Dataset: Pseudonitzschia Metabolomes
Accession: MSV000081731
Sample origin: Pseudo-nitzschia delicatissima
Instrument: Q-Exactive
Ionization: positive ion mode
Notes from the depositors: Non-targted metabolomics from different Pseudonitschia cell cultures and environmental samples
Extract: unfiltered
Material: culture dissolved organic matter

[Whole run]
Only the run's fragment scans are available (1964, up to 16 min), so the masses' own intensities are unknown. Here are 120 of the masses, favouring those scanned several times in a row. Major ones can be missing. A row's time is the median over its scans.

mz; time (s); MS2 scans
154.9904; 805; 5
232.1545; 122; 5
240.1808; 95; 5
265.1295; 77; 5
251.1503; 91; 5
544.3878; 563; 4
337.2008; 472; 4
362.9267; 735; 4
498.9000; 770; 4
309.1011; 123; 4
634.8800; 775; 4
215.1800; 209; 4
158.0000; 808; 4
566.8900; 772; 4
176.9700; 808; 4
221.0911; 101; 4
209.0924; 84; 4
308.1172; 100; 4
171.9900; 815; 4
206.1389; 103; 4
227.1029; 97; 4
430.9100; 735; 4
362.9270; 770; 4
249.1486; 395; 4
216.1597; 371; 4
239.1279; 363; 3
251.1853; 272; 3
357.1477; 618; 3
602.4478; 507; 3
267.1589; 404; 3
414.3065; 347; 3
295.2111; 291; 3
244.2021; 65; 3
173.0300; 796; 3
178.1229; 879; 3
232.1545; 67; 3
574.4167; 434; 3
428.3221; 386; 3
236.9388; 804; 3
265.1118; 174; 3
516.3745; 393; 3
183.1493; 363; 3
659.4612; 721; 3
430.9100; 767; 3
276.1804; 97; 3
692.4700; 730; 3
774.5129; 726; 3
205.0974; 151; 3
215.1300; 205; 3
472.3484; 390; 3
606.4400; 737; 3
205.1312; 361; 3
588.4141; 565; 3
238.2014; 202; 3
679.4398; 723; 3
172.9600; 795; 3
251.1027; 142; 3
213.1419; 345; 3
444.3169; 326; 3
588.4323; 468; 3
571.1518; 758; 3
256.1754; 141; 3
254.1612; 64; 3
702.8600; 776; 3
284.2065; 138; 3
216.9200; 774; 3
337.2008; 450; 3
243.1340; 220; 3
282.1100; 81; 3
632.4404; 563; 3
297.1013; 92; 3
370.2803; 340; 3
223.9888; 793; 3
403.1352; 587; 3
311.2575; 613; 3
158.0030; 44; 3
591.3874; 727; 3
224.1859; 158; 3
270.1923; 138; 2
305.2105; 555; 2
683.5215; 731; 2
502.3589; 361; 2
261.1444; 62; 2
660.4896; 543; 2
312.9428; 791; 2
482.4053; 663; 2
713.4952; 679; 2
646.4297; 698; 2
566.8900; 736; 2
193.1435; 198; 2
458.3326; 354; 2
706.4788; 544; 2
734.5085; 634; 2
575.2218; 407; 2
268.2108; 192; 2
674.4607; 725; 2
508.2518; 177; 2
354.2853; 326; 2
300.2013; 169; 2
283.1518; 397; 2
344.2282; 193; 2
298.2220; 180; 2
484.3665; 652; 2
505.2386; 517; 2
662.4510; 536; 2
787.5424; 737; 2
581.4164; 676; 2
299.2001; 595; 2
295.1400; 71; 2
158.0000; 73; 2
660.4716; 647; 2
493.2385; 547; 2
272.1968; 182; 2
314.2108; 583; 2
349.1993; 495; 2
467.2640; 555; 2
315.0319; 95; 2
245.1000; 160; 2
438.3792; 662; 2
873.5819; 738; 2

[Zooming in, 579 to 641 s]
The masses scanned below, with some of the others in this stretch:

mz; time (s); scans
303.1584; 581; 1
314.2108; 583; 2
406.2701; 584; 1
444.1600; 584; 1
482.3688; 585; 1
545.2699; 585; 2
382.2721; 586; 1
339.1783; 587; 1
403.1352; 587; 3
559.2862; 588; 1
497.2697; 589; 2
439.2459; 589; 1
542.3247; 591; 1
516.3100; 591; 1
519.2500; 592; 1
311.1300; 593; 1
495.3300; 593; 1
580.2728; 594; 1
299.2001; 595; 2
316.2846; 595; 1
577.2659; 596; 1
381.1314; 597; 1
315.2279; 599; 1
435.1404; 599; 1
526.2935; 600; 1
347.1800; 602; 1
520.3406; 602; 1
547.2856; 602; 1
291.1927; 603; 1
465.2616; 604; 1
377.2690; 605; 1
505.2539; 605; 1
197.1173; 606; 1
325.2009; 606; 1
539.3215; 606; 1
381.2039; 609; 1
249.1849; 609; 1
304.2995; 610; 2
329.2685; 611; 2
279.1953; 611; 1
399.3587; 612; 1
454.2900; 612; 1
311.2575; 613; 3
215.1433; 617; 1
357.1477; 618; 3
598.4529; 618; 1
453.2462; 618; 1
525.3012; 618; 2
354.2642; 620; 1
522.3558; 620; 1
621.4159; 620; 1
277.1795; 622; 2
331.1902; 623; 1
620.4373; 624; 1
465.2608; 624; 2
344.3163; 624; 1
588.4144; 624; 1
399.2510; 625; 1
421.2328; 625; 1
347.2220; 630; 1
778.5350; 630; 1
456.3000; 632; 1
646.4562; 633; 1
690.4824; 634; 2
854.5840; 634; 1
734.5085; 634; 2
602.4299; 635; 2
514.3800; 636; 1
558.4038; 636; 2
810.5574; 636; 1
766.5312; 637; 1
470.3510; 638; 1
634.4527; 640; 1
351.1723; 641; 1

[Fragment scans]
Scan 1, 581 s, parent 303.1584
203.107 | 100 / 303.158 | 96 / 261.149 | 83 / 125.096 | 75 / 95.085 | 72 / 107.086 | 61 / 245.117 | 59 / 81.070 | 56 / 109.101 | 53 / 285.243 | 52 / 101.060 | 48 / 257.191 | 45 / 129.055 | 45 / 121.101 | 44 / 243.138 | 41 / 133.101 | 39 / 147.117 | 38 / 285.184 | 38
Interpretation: Tentative composition C18H23O4+. Confidence 0.68.
Fragment ions: 303.158 = precursor | 261.149 = C16H21O3+ (loss of C2H2O) | 245.117 = C15H17O3+ (loss of C3H6O) | 243.138 = C16H19O2+ (loss of C2H4O2) | 203.107 = C13H15O2+ | 147.117 = C11H15+ | 133.101 = C10H13+ | 129.055 = C6H9O3+ | 125.096 = C8H13O+ | 121.101 = C9H13+ | 109.101 = C8H13+ | 107.086 = C8H11+ | 101.060 = C5H9O2+ | 95.085 = C7H11+ | 81.070 = C6H9+

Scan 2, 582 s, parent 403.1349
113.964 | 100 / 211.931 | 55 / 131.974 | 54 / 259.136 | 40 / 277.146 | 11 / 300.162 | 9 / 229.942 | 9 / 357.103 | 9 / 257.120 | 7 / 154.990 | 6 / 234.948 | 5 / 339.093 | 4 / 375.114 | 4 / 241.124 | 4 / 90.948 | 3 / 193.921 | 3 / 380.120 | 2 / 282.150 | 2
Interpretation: Reads as iron adduct ion (FeC16H31N2O4S+). Confidence 0.83.

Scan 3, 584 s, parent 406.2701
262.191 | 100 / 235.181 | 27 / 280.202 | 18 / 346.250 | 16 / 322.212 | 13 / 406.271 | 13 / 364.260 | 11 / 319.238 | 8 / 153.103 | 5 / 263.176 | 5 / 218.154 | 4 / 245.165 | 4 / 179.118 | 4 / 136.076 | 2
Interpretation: The ion is C22H36N3O4+. Confidence 0.99.
Fragment ions: 406.271 = precursor | 364.260 = C20H34N3O3+ (loss of C2H2O) | 346.250 = C20H32N3O2+ (loss of C2H4O2) | 322.212 = C17H28N3O3+ (loss of C5H8O) | 319.238 = C19H31N2O2+ (loss of C3H5NO2) | 280.202 = C15H26N3O2+ | 263.176 = C15H23N2O2+ | 262.191 = C15H24N3O+ | 245.165 = C15H21N2O+ | 235.181 = C14H23N2O+ | 218.154 = C14H20NO+ | 153.103 = C8H13N2O+

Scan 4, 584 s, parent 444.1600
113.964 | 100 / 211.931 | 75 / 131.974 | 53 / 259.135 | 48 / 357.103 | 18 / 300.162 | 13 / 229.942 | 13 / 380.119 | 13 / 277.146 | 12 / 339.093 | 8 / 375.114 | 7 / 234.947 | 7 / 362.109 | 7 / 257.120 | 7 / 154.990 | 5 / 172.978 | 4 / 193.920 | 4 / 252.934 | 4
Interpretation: Reads as iron adduct ion (FeC18H34N3O4S+). Confidence 0.55.

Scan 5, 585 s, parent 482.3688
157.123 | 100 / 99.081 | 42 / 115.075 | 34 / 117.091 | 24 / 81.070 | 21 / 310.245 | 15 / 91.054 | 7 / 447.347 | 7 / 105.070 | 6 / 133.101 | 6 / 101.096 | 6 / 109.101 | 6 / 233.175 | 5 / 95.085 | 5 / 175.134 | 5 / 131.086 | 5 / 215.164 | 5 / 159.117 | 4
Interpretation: C24H52NO8+; most likely C24H48O8 as [M+NH4]+. No structure assigned. Confidence 0.92.
Fragment ions: 233.175 = C12H25O4+ | 215.164 = C12H23O3+ | 175.134 = C9H19O3+ | 159.117 = C12H15+ | 157.123 = C9H17O2+ | 133.101 = C10H13+ | 131.086 = C10H11+ | 117.091 = C6H13O2+ | 115.075 = C6H11O2+ | 109.101 = C8H13+ | 105.070 = C8H9+ | 101.096 = C6H13O+ | 99.081 = C6H11O+ | 95.085 = C7H11+ | 91.054 = C7H7+ | 81.070 = C6H9+

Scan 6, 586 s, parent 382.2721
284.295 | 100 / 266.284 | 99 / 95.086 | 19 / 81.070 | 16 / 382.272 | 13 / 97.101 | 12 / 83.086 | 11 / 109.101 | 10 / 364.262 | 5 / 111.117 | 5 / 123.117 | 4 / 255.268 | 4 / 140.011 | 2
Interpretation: C18H40NO5P, [M+H]+: SPBP 18:0;O2 or an isomer (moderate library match). Only the carbons, unsaturation and extra oxygens of the chain are known.
Fragment ions: 382.272 = precursor | 364.262 = C18H39NO4P+ (loss of H2O) | 284.295 = C18H38NO+ (loss of H3PO4) | 255.268 = C17H35O+ | 95.086 = C7H11+ | 81.070 = C6H9+

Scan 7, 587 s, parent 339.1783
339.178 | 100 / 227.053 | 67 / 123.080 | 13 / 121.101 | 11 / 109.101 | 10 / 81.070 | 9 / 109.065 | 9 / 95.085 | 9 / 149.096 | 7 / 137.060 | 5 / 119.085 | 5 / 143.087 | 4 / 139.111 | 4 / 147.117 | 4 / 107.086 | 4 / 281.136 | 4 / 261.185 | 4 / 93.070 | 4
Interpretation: Tentative composition C16H28NaO6+. Confidence 0.60.
Fragment ions: 339.178 = precursor | 281.136 = C13H22NaO5+ (loss of C3H6O) | 227.053 = C8H12NaO6+ | 149.096 = C10H13O+ | 147.117 = C11H15+ | 143.087 = C11H11+ | 139.111 = C9H15O+ | 137.060 = C8H9O2+ | 123.080 = C8H11O+ | 121.101 = C9H13+ | 119.085 = C9H11+ | 109.101 = C8H13+ | 109.065 = C7H9O+ | 107.086 = C8H11+ | 95.085 = C7H11+ | 93.070 = C7H9+ | 81.070 = C6H9+

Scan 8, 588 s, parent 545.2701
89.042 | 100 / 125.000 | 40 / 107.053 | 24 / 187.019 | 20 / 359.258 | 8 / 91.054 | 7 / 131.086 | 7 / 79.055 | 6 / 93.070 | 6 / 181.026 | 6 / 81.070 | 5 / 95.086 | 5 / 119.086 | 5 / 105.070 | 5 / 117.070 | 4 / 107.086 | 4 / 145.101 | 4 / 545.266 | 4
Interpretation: Fragments with one fitting formula: 131.086 C10H11+, 93.070 C7H9+, 91.054 C7H7+, 81.070 C6H9+, 79.055 C6H7+. Tentative formulas, best first: C27H46O7PS+ 0.11.

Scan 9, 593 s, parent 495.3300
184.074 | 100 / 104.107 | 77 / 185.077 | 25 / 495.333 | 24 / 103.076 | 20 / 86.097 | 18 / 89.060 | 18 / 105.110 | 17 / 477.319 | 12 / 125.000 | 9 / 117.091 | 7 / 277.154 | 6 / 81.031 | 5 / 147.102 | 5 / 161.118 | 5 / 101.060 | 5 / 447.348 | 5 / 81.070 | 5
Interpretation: Precursor loses H2O to 477.319. Fragments with one fitting formula: 161.118 C8H17O3+, 147.102 C7H15O3+, 117.091 C6H13O2+, 104.107 C5H14NO+, 103.076 C5H11O2+, 101.060 C5H9O2+, 89.060 C4H9O2+, 86.097 C5H12N+.

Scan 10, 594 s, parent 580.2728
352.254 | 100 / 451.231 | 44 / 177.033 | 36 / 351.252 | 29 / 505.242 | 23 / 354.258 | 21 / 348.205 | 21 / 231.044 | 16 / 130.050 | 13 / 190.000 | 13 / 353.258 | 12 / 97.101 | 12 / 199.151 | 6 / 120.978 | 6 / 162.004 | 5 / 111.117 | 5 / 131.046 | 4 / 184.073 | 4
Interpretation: Precursor loses C2H5NO2 to 505.242, C5H7NO3 to 451.231. Fragments with one fitting formula: 130.050 C5H8NO3+, 97.101 C7H13+.

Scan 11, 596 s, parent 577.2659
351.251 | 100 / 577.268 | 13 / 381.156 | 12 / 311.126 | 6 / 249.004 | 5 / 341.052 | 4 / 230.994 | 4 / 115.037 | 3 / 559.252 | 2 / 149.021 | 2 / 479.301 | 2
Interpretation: C25H46NaO11S+; most likely C25H46O11S as [M+Na]+. No structure assigned. Confidence 0.96. Likely class: Glycerolipids.
Fragment ions: 577.268 = precursor | 381.156 = C14H30NaO8S+ | 351.251 = C19H36NaO4+ | 341.052 = C9H18NaO10S+ | 249.004 = C6H10NaO7S+

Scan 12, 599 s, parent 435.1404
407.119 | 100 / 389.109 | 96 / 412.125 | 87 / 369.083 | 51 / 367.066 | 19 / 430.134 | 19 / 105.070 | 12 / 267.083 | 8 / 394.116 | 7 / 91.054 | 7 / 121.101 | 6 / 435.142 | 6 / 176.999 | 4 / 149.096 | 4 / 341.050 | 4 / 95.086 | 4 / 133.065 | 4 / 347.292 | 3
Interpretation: Fragments with one fitting formula: 121.101 C9H13+, 105.070 C8H9+, 91.054 C7H7+.

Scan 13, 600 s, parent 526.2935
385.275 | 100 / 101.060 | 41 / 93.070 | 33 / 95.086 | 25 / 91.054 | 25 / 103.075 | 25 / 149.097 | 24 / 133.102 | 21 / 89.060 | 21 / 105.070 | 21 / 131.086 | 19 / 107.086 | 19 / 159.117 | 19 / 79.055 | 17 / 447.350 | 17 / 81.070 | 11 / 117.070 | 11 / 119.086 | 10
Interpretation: LPE 22:6, C27H44NO7P, [M+H]+; lysophosphatidylethanolamine by its class-specific fragments.
Fragment ions: 385.275 = C25H37O3+ | 159.117 = C12H15+ | 149.097 = C10H13O+ | 133.102 = C10H13+ | 131.086 = C10H11+ | 119.086 = C9H11+ | 117.070 = C9H9+ | 107.086 = C8H11+ | 105.070 = C8H9+ | 103.075 = C5H11O2+ | 101.060 = C5H9O2+ | 95.086 = C7H11+ | 93.070 = C7H9+ | 91.054 = C7H7+ | 81.070 = C6H9+ | 79.055 = C6H7+

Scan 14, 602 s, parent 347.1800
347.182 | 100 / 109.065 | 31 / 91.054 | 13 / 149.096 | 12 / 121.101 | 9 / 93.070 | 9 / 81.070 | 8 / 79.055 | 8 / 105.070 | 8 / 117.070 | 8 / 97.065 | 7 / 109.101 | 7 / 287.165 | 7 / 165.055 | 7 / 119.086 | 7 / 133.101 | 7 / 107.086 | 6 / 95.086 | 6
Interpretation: Fragments with one fitting formula: 149.096 C10H13O+, 133.101 C10H13+, 121.101 C9H13+, 119.086 C9H11+, 117.070 C9H9+, 109.101 C8H13+, 109.065 C7H9O+, 107.086 C8H11+, 105.070 C8H9+, 97.065 C6H9O+, 95.086 C7H11+, 93.070 C7H9+, 91.054 C7H7+, 81.070 C6H9+, 79.055 C6H7+. Tentative formulas, best first: C15H27N2O7+ 0.14.

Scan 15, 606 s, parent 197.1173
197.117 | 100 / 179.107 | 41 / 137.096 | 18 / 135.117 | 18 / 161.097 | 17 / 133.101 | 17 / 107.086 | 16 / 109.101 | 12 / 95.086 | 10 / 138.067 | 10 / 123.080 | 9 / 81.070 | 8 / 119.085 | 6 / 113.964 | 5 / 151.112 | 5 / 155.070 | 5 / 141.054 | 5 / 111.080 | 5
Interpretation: [M+H]+ of C11H16O3, probably Loliolide, CC1(C)CC(O)CC2(C)OC(=O)C=C12. Confidence 0.83.
Candidates for C11H16O3 [M+H]+, with the chance of each: Loliolide, CC1(C)CC(O)CC2(C)OC(=O)C=C12 (0.83) | other (0.17)
Fragment ions: 197.117 = precursor | 179.107 = C11H15O2+ (loss of H2O) | 161.097 = C11H13O+ (loss of 2 H2O) | 155.070 = C8H11O3+ (loss of C3H6) | 151.112 = C10H15O+ (loss of CH2O2) | 141.054 = C7H9O3+ (loss of C4H8) | 137.096 = C9H13O+ (loss of C2H4O2) | 135.117 = C10H15+ (loss of CH2O3) | 133.101 = C10H13+ (loss of CH2O2 + H2O) | 123.080 = C8H11O+ (loss of C3H6O2) | 119.085 = C9H11+ (loss of C2H6O3) | 111.080 = C7H11O+ (loss of C4H6O2) | 109.101 = C8H13+ (loss of C3H4O3) | 107.086 = C8H11+ (loss of C3H6O3) | 95.086 = C7H11+ | 81.070 = C6H9+

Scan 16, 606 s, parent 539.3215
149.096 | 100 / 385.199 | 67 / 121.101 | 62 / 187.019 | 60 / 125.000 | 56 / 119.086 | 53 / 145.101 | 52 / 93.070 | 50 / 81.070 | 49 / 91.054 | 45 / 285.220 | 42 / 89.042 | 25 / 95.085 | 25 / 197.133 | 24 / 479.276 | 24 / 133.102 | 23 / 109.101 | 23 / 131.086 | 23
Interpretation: Tentative composition C29H47O9+. Confidence 0.63.
Fragment ions: 197.133 = C15H17+ | 149.096 = C10H13O+ | 145.101 = C11H13+ | 133.102 = C10H13+ | 131.086 = C10H11+ | 121.101 = C9H13+ | 119.086 = C9H11+ | 109.101 = C8H13+ | 95.085 = C7H11+ | 93.070 = C7H9+ | 91.054 = C7H7+ | 81.070 = C6H9+

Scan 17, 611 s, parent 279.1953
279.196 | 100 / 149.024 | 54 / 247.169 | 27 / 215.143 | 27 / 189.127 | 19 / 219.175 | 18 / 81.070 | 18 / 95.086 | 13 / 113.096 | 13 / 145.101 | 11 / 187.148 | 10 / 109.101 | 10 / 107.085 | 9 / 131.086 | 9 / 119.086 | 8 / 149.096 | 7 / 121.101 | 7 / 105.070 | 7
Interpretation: The ion is C17H27O3+. Confidence 0.99.
Fragment ions: 279.196 = precursor | 247.169 = C16H23O2+ (loss of CH4O) | 219.175 = C15H23O+ (loss of C2H4O2) | 215.143 = C15H19O+ | 189.127 = C13H17O+ (loss of C4H10O2) | 187.148 = C14H19+ (loss of C3H8O3) | 149.096 = C10H13O+ | 145.101 = C11H13+ | 131.086 = C10H11+ | 121.101 = C9H13+ | 119.086 = C9H11+ | 113.096 = C7H13O+ | 109.101 = C8H13+ | 107.085 = C8H11+ | 105.070 = C8H9+ | 95.086 = C7H11+ | 81.070 = C6H9+

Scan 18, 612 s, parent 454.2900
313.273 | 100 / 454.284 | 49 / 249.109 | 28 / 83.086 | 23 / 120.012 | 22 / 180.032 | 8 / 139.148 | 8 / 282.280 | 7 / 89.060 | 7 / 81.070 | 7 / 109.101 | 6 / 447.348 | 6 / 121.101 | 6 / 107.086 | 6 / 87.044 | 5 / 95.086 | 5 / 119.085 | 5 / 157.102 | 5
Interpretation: Fragments with one fitting formula: 139.148 C10H19+, 121.101 C9H13+, 119.085 C9H11+, 109.101 C8H13+, 107.086 C8H11+, 95.086 C7H11+, 89.060 C4H9O2+, 87.044 C4H7O2+, 83.086 C6H11+, 81.070 C6H9+.

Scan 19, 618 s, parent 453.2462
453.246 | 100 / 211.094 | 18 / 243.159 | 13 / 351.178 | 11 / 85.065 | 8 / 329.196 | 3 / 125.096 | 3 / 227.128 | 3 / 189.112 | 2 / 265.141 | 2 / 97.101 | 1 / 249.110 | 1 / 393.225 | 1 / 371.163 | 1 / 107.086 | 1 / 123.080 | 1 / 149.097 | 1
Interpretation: Tentative formulas, best first: C22H38NaO8+ 0.57. The first would be C22H38O8 as [M+Na]+. If C22H38NaO8+: assigned ions: 393.225 C20H34NaO6+, 351.178 C17H28NaO6+, 329.196 C17H29O6+, 265.141 C13H22NaO4+, 249.110 C12H18NaO4+, 243.159 C13H23O4+, 227.128 C12H19O4+, 211.094 C9H16NaO4+, 189.112 C9H17O4+, 125.096 C8H13O+, 123.080 C8H11O+, 107.086 C8H11+, 97.101 C7H13+, 85.065 C5H9O+.

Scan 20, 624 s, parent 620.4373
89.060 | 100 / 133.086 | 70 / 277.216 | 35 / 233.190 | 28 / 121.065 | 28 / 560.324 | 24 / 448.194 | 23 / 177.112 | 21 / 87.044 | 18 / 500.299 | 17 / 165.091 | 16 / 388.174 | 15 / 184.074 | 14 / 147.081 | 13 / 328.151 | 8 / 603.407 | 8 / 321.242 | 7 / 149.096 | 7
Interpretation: Tentatively CCCCCCCCc1ccc(OCCOCCOCCOCCOCCOCCOCCOCCOCCO)cc1 or a related isomer (C32H58O10, [M+NH4]+). Confidence 0.51.
Candidates for C32H58O10 [M+NH4]+, with the chance of each: CCCCCCCCc1ccc(OCCOCCOCCOCCOCCOCCOCCOCCOCCO)cc1 (0.17) | Igepal CA, CC(C)(C)CC(C)(C)c1ccc(OCCOCCOCCOCCOCCOCCOCCOCCOCCO)cc1 (0.17) | other (0.66)
Fragment ions: 321.242 = C20H33O3+ | 277.216 = C18H29O2+ | 233.190 = C16H25O+ | 177.112 = C8H17O4+ | 165.091 = C10H13O2+ | 149.096 = C10H13O+ | 147.081 = C10H11O+ | 133.086 = C6H13O3+ | 121.065 = C8H9O+ | 89.060 = C4H9O2+ | 87.044 = C4H7O2+

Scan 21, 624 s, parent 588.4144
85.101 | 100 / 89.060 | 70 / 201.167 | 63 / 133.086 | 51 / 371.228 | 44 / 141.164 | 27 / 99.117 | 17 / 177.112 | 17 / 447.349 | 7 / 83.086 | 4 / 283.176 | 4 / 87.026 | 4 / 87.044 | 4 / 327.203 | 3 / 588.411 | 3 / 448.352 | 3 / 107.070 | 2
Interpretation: Fragments with one fitting formula: 141.164 C10H21+, 133.086 C6H13O3+, 99.117 C7H15+, 89.060 C4H9O2+, 85.101 C6H13+.

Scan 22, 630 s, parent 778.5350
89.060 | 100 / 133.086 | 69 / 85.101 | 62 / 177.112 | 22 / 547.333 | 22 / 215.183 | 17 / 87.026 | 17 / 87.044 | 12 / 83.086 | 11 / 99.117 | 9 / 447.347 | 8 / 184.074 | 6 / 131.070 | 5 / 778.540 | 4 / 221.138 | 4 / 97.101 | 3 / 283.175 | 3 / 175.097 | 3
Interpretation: Tentative composition C44H77NO8P+. This scan alone may not settle the call. Confidence 0.78.
Fragment ions: 778.540 = precursor | 447.347 = C28H47O4+ | 184.074 = C5H15NO4P+ | 131.070 = C6H11O3+ | 99.117 = C7H15+ | 87.044 = C4H7O2+ | 85.101 = C6H13+ | 83.086 = C6H11+

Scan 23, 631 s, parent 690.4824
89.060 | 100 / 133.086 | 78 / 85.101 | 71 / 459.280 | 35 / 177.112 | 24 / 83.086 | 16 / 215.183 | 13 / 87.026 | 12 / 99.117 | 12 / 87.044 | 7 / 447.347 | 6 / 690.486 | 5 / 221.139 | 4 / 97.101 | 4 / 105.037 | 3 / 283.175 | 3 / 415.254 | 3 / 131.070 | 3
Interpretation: Fragments with one fitting formula: 133.086 C6H13O3+, 99.117 C7H15+, 89.060 C4H9O2+, 87.044 C4H7O2+, 85.101 C6H13+, 83.086 C6H11+.

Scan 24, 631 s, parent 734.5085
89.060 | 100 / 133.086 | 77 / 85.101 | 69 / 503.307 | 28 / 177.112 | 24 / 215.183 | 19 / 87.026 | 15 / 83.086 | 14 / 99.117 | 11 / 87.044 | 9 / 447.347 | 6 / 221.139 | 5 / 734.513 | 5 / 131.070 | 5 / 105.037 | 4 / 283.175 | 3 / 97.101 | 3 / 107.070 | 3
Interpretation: Fragments with one fitting formula: 133.086 C6H13O3+, 99.117 C7H15+, 89.060 C4H9O2+, 87.044 C4H7O2+, 85.101 C6H13+, 83.086 C6H11+.

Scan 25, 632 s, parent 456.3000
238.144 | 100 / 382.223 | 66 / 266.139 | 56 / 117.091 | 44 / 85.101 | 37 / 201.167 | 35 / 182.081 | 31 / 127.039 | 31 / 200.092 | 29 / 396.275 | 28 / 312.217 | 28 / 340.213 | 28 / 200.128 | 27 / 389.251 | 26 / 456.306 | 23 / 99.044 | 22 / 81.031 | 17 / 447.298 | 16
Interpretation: Fragments with one fitting formula: 127.039 C6H7O3+, 117.091 C6H13O2+, 99.044 C5H7O2+, 85.101 C6H13+.

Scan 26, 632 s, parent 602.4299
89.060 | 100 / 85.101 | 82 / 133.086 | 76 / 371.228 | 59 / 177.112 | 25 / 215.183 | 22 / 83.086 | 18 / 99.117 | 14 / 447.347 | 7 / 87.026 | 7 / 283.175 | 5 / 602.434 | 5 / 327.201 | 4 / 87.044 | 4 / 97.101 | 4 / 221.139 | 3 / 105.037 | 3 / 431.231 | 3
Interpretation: Fragments with one fitting formula: 133.086 C6H13O3+, 99.117 C7H15+, 89.060 C4H9O2+, 85.101 C6H13+, 83.086 C6H11+.

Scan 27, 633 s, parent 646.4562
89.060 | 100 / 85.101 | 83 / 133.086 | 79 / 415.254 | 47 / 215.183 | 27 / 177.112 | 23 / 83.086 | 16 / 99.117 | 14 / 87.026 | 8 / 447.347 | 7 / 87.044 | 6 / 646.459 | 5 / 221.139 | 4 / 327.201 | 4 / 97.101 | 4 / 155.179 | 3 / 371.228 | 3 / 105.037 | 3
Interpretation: Fragments with one fitting formula: 133.086 C6H13O3+, 99.117 C7H15+, 89.060 C4H9O2+, 87.044 C4H7O2+, 85.101 C6H13+, 83.086 C6H11+.

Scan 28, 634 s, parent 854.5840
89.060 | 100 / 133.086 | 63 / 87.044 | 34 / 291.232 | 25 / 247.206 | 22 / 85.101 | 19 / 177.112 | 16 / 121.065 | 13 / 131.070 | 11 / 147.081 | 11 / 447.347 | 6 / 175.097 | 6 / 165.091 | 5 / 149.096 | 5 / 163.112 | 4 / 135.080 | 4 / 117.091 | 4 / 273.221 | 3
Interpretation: Tentatively CCCCCCCCCc1ccc(OCCOCCOCCOCCOCCOCCOCCOCCOCCOCCOCCOCCOCCOCCO)cc1 or a related isomer (C43H80O15, [M+NH4]+). Confidence 0.52.
Candidates for C43H80O15 [M+NH4]+, with the chance of each: CCCCCCCCCc1ccc(OCCOCCOCCOCCOCCOCCOCCOCCOCCOCCOCCOCCOCCOCCO)cc1 (0.33) | CCC(C)CCC(CC)c1ccc(OCCOCCOCCOCCOCCOCCOCCOCCOCCOCCOCCOCCOCCOCCO)cc1 (0.06) | CCCCCCC(C)(C)c1ccc(OCCOCCOCCOCCOCCOCCOCCOCCOCCOCCOCCOCCOCCOCCO)cc1 (0.04) | other (0.57)
Fragment ions: 447.347 = C28H47O4+ | 291.232 = C19H31O2+ | 247.206 = C17H27O+ | 177.112 = C8H17O4+ | 175.097 = C8H15O4+ | 165.091 = C10H13O2+ | 163.112 = C11H15O+ | 149.096 = C10H13O+ | 147.081 = C10H11O+ | 133.086 = C6H13O3+ | 131.070 = C6H11O3+ | 121.065 = C8H9O+ | 89.060 = C4H9O2+ | 87.044 = C4H7O2+ | 85.101 = C6H13+

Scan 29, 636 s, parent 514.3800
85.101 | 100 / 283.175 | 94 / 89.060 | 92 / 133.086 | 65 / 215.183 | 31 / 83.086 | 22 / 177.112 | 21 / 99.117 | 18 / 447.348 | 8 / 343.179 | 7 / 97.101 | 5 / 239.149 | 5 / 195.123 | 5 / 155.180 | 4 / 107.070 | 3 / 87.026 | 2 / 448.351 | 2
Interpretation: Fragments with one fitting formula: 133.086 C6H13O3+, 99.117 C7H15+, 89.060 C4H9O2+, 85.101 C6H13+, 83.086 C6H11+.

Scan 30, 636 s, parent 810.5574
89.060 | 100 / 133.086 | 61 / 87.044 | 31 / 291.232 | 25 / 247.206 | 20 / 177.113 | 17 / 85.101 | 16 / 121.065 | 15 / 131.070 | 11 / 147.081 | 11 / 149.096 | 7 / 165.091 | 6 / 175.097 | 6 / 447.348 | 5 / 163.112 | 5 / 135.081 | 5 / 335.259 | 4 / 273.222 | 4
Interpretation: Tentatively CCCCCCCCCc1ccc(OCCOCCOCCOCCOCCOCCOCCOCCOCCOCCOCCOCCOCCO)cc1 or a related isomer (C41H76O14, [M+NH4]+). Confidence 0.52.
Candidates for C41H76O14 [M+NH4]+, with the chance of each: CCCCCCCCCc1ccc(OCCOCCOCCOCCOCCOCCOCCOCCOCCOCCOCCOCCOCCO)cc1 (0.23) | CCCCCCC(C)(C)c1ccc(OCCOCCOCCOCCOCCOCCOCCOCCOCCOCCOCCOCCOCCO)cc1 (0.05) | CCC(C)CCC(CC)c1ccc(OCCOCCOCCOCCOCCOCCOCCOCCOCCOCCOCCOCCOCCO)cc1 (0.05) | CCCCCC(C)(CC)c1ccc(OCCOCCOCCOCCOCCOCCOCCOCCOCCOCCOCCOCCOCCO)cc1 (0.03) | other (0.64)
Fragment ions: 335.259 = C21H35O3+ | 291.232 = C19H31O2+ | 247.206 = C17H27O+ | 177.113 = C8H17O4+ | 175.097 = C8H15O4+ | 165.091 = C10H13O2+ | 163.112 = C11H15O+ | 149.096 = C10H13O+ | 147.081 = C10H11O+ | 135.081 = C9H11O+ | 133.086 = C6H13O3+ | 131.070 = C6H11O3+ | 121.065 = C8H9O+ | 89.060 = C4H9O2+ | 87.044 = C4H7O2+ | 85.101 = C6H13+

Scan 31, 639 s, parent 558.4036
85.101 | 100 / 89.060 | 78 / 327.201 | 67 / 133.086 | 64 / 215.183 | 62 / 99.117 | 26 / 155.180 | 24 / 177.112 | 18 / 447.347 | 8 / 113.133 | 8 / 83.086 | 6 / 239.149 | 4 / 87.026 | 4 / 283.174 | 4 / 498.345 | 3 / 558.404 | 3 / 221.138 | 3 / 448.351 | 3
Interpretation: Fragments with one fitting formula: 155.180 C11H23+, 133.086 C6H13O3+, 113.133 C8H17+, 99.117 C7H15+, 89.060 C4H9O2+, 85.101 C6H13+, 83.086 C6H11+.

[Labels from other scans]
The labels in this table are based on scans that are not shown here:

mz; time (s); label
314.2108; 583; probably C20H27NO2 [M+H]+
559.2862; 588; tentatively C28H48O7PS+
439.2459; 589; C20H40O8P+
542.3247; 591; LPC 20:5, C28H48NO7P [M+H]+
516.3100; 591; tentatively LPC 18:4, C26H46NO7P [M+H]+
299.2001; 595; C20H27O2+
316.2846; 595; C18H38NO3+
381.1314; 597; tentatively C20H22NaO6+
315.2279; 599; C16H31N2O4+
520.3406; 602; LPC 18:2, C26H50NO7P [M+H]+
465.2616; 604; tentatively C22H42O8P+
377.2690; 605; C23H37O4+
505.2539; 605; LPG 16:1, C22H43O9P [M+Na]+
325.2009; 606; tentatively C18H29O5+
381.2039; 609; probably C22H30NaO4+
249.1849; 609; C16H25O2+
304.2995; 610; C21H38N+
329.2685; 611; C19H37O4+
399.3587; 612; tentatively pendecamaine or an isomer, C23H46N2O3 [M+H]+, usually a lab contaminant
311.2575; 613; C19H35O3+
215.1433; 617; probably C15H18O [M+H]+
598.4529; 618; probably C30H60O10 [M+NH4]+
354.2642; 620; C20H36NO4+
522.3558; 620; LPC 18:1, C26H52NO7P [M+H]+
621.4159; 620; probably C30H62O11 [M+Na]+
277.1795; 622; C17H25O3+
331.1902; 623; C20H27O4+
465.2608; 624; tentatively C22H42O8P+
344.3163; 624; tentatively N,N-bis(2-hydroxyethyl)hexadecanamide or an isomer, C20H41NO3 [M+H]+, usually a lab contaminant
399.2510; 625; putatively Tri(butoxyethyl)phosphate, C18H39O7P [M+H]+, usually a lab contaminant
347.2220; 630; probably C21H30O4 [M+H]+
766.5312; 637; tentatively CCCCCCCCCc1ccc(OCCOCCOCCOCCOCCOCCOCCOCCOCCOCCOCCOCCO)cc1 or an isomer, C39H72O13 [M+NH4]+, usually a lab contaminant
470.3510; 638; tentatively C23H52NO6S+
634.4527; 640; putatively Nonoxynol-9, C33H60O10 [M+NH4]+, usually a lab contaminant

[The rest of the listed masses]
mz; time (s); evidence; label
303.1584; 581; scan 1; tentatively C18H23O4+
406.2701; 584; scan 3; C22H36N3O4+
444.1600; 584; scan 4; probably an iron adduct ion
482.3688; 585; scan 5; probably C24H48O8 [M+NH4]+
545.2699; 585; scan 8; no label
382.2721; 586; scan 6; tentatively SPBP 18:0;O2 or an isomer, C18H40NO5P [M+H]+
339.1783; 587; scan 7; tentatively C16H28NaO6+
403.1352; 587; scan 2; probably an iron adduct ion
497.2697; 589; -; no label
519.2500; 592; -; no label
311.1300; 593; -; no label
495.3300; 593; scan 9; no label
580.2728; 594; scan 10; no label
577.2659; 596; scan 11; probably C25H46O11S [M+Na]+
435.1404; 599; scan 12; no label
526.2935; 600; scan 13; LPE 22:6, C27H44NO7P [M+H]+
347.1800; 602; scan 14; no label
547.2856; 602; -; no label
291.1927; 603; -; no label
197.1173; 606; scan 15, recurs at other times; likely Loliolide, C11H16O3 [M+H]+ (perhaps background, or a peak's tail)
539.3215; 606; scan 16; tentatively C29H47O9+
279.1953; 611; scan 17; C17H27O3+
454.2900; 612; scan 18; no label
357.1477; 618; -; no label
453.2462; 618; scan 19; no label
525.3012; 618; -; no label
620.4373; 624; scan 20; tentatively CCCCCCCCc1ccc(OCCOCCOCCOCCOCCOCCOCCOCCOCCO)cc1 or an isomer, C32H58O10 [M+NH4]+, usually a lab contaminant
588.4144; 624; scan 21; no label
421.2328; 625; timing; probably [M+Na]+ of the molecule that gives 399.2510 (putatively Tri(butoxyethyl)phosphate), usually a lab contaminant
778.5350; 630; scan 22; tentatively C44H77NO8P+
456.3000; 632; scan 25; no label
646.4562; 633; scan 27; no label
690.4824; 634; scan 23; no label
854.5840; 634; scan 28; tentatively CCCCCCCCCc1ccc(OCCOCCOCCOCCOCCOCCOCCOCCOCCOCCOCCOCCOCCOCCO)cc1 or an isomer, C43H80O15 [M+NH4]+, usually a lab contaminant
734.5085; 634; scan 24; no label
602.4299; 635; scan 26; no label
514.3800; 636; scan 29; no label
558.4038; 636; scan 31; no label
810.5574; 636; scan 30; tentatively CCCCCCCCCc1ccc(OCCOCCOCCOCCOCCOCCOCCOCCOCCOCCOCCOCCOCCO)cc1 or an isomer, C41H76O14 [M+NH4]+, usually a lab contaminant
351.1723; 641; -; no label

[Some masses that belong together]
- At 625 s, 2 masses probably come from one molecule, putatively Tri(butoxyethyl)phosphate (C18H39O7P), usually a lab contaminant: 399.2510 [M+H]+ and 421.2328 [M+Na]+.